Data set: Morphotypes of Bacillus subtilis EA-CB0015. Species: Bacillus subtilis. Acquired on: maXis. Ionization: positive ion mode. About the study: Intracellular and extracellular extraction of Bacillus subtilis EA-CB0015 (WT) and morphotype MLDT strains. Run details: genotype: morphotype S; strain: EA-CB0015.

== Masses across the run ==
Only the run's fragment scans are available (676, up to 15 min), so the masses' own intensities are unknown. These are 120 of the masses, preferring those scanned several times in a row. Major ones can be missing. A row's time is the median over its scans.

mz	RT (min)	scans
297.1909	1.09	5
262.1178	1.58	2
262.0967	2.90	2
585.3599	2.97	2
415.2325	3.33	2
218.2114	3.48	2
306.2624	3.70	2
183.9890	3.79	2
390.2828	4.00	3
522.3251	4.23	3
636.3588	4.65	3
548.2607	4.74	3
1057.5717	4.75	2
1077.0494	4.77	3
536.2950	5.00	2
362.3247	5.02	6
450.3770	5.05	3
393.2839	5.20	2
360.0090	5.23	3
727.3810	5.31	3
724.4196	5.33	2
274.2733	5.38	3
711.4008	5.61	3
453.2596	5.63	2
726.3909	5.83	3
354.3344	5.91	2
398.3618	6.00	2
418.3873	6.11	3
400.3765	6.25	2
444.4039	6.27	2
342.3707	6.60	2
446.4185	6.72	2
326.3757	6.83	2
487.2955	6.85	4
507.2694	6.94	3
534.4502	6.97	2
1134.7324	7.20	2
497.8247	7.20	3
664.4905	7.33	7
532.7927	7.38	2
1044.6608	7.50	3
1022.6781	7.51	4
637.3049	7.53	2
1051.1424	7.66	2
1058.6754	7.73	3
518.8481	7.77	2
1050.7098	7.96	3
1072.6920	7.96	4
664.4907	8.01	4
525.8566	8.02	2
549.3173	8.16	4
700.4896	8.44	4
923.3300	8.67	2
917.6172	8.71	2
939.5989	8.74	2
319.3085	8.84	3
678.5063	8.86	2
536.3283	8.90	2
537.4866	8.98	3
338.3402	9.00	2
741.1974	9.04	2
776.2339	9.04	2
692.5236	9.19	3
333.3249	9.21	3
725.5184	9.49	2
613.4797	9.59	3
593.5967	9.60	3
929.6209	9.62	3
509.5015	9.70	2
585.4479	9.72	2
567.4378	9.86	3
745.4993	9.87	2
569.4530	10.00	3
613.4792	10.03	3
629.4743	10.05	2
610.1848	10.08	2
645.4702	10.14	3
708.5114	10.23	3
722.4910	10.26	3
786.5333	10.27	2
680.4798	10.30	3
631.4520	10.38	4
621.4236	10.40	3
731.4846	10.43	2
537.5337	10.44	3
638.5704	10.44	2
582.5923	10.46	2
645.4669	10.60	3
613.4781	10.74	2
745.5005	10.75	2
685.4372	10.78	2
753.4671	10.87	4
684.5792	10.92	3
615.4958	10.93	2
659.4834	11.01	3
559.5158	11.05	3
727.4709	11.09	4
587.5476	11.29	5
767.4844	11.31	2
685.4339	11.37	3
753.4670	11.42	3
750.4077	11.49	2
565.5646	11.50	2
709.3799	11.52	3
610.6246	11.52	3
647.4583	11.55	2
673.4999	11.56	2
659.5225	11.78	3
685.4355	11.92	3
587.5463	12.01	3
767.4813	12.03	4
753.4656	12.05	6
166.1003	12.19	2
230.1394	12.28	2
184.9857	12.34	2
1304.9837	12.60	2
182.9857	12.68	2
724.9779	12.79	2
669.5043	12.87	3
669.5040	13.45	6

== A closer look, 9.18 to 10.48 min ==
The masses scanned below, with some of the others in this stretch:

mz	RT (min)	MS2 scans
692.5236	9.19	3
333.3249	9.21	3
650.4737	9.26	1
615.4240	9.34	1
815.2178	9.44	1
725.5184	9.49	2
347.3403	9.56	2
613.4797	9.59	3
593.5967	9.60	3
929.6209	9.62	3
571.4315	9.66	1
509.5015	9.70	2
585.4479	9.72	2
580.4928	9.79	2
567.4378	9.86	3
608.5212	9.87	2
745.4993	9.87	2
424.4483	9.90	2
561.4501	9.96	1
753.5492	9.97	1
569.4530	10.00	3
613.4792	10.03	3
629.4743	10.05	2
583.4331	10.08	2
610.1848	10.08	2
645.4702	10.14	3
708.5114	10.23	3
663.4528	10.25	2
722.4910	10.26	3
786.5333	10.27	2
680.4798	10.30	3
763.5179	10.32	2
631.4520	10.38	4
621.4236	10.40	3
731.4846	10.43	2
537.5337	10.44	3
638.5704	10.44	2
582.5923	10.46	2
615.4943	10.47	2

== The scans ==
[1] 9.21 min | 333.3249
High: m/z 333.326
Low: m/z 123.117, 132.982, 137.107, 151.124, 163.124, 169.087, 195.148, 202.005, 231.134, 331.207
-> The ion is C22H41N2+. A better scan would help confirm this.

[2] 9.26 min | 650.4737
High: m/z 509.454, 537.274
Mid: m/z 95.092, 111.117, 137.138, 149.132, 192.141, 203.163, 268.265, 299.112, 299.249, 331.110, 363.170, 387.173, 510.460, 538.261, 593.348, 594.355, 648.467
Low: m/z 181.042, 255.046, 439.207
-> PE 29:0, C34H68NO8P, [M+H]+; phosphatidylethanolamine by its class-specific fragments. Only the total of carbons and double bonds is known.
Peak assignments:
- 509.454 C32H61O4+ loss of C2H8NO4P
- 268.265 C17H34NO+
- 203.163 C11H23O3+
- 149.132 C11H17+
- 111.117 C8H15+

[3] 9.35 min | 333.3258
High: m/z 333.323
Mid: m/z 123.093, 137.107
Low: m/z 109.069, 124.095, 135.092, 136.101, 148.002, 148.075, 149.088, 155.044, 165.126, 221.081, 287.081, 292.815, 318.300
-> Fragments with one fitting formula: 123.093 C7H11N2+. Ranked ion formulas (unconfirmed): C22H41N2+ 0.36.

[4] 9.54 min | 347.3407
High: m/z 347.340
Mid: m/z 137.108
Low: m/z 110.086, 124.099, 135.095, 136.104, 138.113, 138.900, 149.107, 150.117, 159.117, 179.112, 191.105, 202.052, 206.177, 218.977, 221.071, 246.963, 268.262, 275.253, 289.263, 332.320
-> Fragments with one fitting formula: 137.108 C8H13N2+. Ranked ion formulas (unconfirmed): C23H43N2+ 0.30.

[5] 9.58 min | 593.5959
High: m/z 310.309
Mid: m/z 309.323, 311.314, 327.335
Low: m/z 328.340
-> Tentatively CCCCCCCCCCCCCCCCCC(=O)NCCNC(=O)CCCCCCCCCCCCCCCCC or a related isomer (C38H76N2O2, [M+H]+). A better scan would help confirm this.
Peak assignments:
- 327.335 C20H43N2O+
- 310.309 C20H40NO+

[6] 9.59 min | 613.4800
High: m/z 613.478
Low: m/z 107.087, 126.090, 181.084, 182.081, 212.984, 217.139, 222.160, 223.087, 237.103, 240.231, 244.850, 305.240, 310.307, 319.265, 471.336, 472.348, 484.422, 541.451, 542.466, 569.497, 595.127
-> Ion formula probably C37H66NaO5+. Another ion of the same compound would help confirm this.

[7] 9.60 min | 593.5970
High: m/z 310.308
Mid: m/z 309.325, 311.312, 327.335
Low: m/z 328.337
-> The ion is C38H77N2O2+. A better scan would help confirm this.

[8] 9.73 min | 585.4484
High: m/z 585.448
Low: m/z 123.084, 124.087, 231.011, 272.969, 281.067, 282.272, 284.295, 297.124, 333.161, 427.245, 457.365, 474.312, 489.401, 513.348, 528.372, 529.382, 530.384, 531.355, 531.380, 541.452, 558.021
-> The ion is C35H62NaO5+. Another ion of the same compound would help confirm this.

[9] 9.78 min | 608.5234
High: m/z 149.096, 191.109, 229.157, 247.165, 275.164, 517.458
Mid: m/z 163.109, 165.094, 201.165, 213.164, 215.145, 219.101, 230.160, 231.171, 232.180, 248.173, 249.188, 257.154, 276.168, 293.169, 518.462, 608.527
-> Likely formula C37H66O5 ([M+NH4]+, ion C37H70NO5+).
Peak assignments:
- 608.527 C37H70NO5+ precursor
- 275.164 C17H23O3+
- 257.154 C17H21O2+
- 229.157 C16H21O+
- 219.101 C13H15O3+
- 215.145 C15H19O+
- 213.164 C16H21+
- 201.165 C15H21+
- 191.109 C12H15O2+
- 149.096 C10H13O+

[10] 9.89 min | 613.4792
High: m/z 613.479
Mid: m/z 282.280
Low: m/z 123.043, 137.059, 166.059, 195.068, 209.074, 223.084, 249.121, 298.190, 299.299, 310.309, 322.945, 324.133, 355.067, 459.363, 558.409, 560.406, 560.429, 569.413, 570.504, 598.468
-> Ion formula probably C37H66NaO5+. Another ion of the same compound would help confirm this.

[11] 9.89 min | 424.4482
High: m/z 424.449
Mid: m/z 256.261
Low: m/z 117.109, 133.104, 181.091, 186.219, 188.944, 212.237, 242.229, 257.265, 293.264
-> Ion formula probably C28H58NO+. A better scan would help confirm this.

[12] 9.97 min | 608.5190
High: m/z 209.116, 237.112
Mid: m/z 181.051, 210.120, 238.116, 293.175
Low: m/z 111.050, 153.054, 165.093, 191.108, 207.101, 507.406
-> Ion formula probably C37H70NO5+.
Peak assignments:
- 507.406 C31H55O5+ loss of C6H15N
- 293.175 C17H25O4+
- 237.112 C13H17O4+
- 209.116 C12H17O3+
- 207.101 C12H15O3+
- 191.108 C12H15O2+
- 181.051 C9H9O4+
- 165.093 C10H13O2+
- 153.054 C8H9O3+

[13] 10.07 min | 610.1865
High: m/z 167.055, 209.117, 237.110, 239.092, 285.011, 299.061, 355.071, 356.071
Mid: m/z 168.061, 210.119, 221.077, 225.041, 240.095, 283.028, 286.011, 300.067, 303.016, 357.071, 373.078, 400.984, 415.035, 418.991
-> Reads as siloxane background ion.

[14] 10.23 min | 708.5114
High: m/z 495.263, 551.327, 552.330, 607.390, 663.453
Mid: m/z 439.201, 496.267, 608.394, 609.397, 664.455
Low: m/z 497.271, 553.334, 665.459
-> Neutral losses: C2H7N to 663.453. Ranked ion formulas (unconfirmed): C37H75NO9P+ 0.09.

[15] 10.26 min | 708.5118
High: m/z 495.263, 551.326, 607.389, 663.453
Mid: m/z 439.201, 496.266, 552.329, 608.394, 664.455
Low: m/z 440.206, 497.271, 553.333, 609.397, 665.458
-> Neutral losses: C2H7N to 663.453. Ranked ion formulas (unconfirmed): C37H75NO9P+ 0.11.

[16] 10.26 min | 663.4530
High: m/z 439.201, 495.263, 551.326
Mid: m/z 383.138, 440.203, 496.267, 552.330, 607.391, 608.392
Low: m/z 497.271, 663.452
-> Neutral formula C42H63O4P ([M+H]+); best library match Tris(2,4-di-tert-butylphenyl)phosphate, SMILES CC(C)(C)c1ccc(OP(=O)(Oc2ccc(C(C)(C)C)cc2C(C)(C)C)Oc2ccc(C(C)(C)C)cc2C(C)(C)C)c(C(C)(C)C)c1. Belongs to Organic phosphoric acids and derivatives.
Peak assignments:
- 663.452 C42H64O4P+ precursor
- 607.391 C38H56O4P+ loss of C4H8
- 551.326 C34H48O4P+ loss of C8H16
- 495.263 C30H40O4P+ loss of C12H24
- 439.201 C26H32O4P+

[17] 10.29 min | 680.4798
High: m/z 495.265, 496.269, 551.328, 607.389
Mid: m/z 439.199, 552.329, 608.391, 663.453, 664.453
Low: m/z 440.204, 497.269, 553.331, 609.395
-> Comes out with scan 16, and the two masses fit one molecule, C42H63O4P, as [M+H]+ there and [M+NH4]+ here. The ion is then C42H67NO4P+.
Peak assignments:
- 663.453 C42H64O4P+ loss of NH3
- 607.389 C38H56O4P+ loss of C4H11N
- 551.328 C34H48O4P+ loss of C8H19N
- 495.265 C30H40O4P+ loss of C12H27N

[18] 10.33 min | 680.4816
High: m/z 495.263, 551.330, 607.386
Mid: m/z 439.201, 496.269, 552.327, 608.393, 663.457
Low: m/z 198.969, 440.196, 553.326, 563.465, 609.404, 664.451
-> Comes out with scan 16, and together they fit one molecule, C42H63O4P, as [M+H]+ there and [M+NH4]+ here. The ion is then C42H67NO4P+.
Peak assignments:
- 664.451 C41H63NO4P+ loss of CH4
- 663.457 C42H64O4P+ loss of NH3
- 609.404 C38H58O4P+ loss of C4H9N
- 608.393 C37H55NO4P+ loss of C5H12
- 552.327 C33H47NO4P+ loss of C9H20
- 551.330 C34H48O4P+ loss of C8H19N
- 495.263 C30H40O4P+ loss of C12H27N
- 440.196 C25H31NO4P+
- 439.201 C26H32O4P+

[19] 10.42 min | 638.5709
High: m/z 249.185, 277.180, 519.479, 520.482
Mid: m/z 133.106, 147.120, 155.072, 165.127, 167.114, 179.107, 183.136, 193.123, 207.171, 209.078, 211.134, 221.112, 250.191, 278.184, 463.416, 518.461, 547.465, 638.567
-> Ion formula probably C39H76NO5+.
Peak assignments:
- 638.567 C39H76NO5+ precursor
- 519.479 C34H63O3+ loss of C5H13NO2
- 463.416 C30H55O3+ loss of C9H21NO2
- 277.180 C17H25O3+
- 249.185 C16H25O2+
- 211.134 C12H19O3+
- 193.123 C12H17O2+
- 179.107 C11H15O2+
- 165.127 C11H17O+

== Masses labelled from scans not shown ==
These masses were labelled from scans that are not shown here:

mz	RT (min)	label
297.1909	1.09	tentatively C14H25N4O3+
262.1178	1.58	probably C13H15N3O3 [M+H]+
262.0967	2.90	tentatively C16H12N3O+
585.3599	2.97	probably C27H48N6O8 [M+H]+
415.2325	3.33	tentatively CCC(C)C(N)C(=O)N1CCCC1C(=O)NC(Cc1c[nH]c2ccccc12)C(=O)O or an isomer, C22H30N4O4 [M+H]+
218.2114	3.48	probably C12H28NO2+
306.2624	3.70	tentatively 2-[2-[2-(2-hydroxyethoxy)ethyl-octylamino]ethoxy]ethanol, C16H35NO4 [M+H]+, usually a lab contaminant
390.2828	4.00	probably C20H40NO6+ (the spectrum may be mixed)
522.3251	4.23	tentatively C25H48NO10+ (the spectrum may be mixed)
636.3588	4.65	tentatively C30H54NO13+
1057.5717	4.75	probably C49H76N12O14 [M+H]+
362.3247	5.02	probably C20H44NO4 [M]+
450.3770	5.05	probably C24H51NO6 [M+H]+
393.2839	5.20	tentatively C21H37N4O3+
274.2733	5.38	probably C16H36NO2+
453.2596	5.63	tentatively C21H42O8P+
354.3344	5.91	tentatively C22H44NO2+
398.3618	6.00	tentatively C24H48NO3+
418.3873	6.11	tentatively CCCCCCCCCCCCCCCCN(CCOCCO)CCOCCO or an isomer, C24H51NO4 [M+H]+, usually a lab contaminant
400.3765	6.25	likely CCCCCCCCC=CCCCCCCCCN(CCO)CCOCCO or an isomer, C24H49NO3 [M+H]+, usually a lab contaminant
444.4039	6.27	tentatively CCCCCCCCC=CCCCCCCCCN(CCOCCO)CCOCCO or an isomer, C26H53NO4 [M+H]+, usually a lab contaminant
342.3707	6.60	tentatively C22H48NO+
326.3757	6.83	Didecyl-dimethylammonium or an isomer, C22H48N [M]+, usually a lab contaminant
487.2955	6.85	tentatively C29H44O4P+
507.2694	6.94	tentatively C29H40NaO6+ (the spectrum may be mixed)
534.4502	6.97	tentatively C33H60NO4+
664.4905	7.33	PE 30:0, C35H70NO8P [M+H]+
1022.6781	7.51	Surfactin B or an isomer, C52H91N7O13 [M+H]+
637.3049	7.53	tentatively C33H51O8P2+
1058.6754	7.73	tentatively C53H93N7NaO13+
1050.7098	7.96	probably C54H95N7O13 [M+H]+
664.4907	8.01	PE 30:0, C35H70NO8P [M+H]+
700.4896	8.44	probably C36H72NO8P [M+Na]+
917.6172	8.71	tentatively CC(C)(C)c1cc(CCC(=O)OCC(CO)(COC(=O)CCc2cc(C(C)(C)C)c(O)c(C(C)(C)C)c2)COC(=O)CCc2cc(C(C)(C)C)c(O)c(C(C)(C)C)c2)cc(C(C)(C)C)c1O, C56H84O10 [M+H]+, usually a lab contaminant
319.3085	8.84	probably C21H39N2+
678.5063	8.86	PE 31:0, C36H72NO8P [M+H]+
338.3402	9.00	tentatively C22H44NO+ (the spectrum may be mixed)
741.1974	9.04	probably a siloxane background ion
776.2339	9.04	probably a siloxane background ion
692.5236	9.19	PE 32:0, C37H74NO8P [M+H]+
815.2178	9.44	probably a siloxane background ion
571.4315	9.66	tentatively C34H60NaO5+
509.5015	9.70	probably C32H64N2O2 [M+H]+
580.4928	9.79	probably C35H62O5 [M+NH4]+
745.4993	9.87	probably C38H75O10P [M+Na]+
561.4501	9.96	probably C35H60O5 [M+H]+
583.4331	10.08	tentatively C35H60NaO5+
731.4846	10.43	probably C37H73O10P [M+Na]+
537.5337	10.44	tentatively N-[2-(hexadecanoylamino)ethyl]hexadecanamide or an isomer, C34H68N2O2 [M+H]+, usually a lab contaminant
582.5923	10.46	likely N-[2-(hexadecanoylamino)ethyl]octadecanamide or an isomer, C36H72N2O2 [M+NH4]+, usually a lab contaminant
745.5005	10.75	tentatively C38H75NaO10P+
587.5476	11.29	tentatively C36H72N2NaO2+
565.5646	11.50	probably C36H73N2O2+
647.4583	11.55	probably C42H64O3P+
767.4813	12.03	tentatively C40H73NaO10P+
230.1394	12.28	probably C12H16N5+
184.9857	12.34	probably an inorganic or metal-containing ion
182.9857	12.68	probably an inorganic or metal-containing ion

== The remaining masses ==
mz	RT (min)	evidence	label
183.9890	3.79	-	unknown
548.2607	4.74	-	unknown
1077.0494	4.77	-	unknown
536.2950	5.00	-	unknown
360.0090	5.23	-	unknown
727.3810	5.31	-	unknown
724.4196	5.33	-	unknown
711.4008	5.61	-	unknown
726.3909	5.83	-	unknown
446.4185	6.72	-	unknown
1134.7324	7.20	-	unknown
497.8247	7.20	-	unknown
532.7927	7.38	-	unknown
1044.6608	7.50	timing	probably [M+Na]+ of the molecule that gives 1022.6781 (Surfactin B or an isomer)
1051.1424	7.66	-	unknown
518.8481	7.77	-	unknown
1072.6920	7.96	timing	probably [M+Na]+ of the molecule that gives 1050.7098 (C54H95N7O13)
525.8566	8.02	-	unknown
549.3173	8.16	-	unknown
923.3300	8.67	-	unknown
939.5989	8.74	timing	probably [M+Na]+ of the molecule that gives 917.6172 (C56H84O10), usually a lab contaminant
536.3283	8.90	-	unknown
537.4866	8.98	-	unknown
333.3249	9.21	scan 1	probably C22H41N2+
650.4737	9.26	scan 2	PE 29:0, C34H68NO8P [M+H]+
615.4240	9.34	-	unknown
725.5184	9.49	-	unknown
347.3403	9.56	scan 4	unknown
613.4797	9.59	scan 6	tentatively C37H66NaO5+
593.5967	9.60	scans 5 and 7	tentatively CCCCCCCCCCCCCCCCCC(=O)NCCNC(=O)CCCCCCCCCCCCCCCCC or an isomer, C38H76N2O2 [M+H]+, usually a lab contaminant
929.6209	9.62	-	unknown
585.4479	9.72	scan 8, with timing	probably [M+Na]+ of the molecule that gives 580.4928 (C35H62O5)
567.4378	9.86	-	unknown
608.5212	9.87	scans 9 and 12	probably C37H66O5 [M+NH4]+
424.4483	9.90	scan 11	tentatively C28H58NO+
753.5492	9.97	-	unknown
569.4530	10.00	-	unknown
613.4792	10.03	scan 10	tentatively C37H66NaO5+
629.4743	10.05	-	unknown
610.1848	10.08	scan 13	probably a siloxane background ion
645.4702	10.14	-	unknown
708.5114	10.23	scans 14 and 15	unknown
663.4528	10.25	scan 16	putatively Tris(2,4-di-tert-butylphenyl)phosphate, C42H63O4P [M+H]+, usually a lab contaminant
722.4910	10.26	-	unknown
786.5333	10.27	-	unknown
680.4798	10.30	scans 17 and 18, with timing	probably [M+NH4]+ of the molecule that gives 663.4528 (putatively Tris(2,4-di-tert-butylphenyl)phosphate), usually a lab contaminant
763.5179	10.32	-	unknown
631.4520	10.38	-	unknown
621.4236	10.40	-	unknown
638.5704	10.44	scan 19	tentatively C39H76NO5+
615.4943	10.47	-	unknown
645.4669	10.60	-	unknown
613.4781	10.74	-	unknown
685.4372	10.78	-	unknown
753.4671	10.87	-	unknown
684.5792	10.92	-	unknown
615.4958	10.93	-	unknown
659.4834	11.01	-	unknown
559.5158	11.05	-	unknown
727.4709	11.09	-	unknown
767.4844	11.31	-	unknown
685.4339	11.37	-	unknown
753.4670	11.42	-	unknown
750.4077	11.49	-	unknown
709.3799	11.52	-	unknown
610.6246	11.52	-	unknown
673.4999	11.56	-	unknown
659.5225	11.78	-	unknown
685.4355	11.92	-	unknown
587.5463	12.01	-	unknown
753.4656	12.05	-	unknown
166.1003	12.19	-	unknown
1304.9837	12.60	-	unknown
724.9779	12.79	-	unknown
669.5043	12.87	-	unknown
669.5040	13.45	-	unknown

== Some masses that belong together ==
- At 7.51 min, 2 masses probably come from one molecule, Surfactin B or an isomer (C52H91N7O13): 1022.6781 [M+H]+ and 1044.6608 [M+Na]+.
- At 7.96 min, 2 masses probably come from one molecule, C54H95N7O13: 1050.7098 [M+H]+ and 1072.6920 [M+Na]+.
- At 8.71 min, 2 masses probably come from one molecule, tentatively CC(C)(C)c1cc(CCC(=O)OCC(CO)(COC(=O)CCc2cc(C(C)(C)C)c(O)c(C(C)(C)C)c2)COC(=O)CCc2cc(C(C)(C)C)c(O)c(C(C)(C)C)c2)cc(C(C)(C)C)c1O (C56H84O10), usually a lab contaminant: 917.6172 [M+H]+ and 939.5989 [M+Na]+.
- At 9.79 min, 2 masses probably come from one molecule, C35H62O5: 580.4928 [M+NH4]+ and 585.4479 [M+Na]+.
- At 10.25 min, 2 masses probably come from one molecule, putatively Tris(2,4-di-tert-butylphenyl)phosphate (C42H63O4P), usually a lab contaminant: 663.4528 [M+H]+ and 680.4798 [M+NH4]+.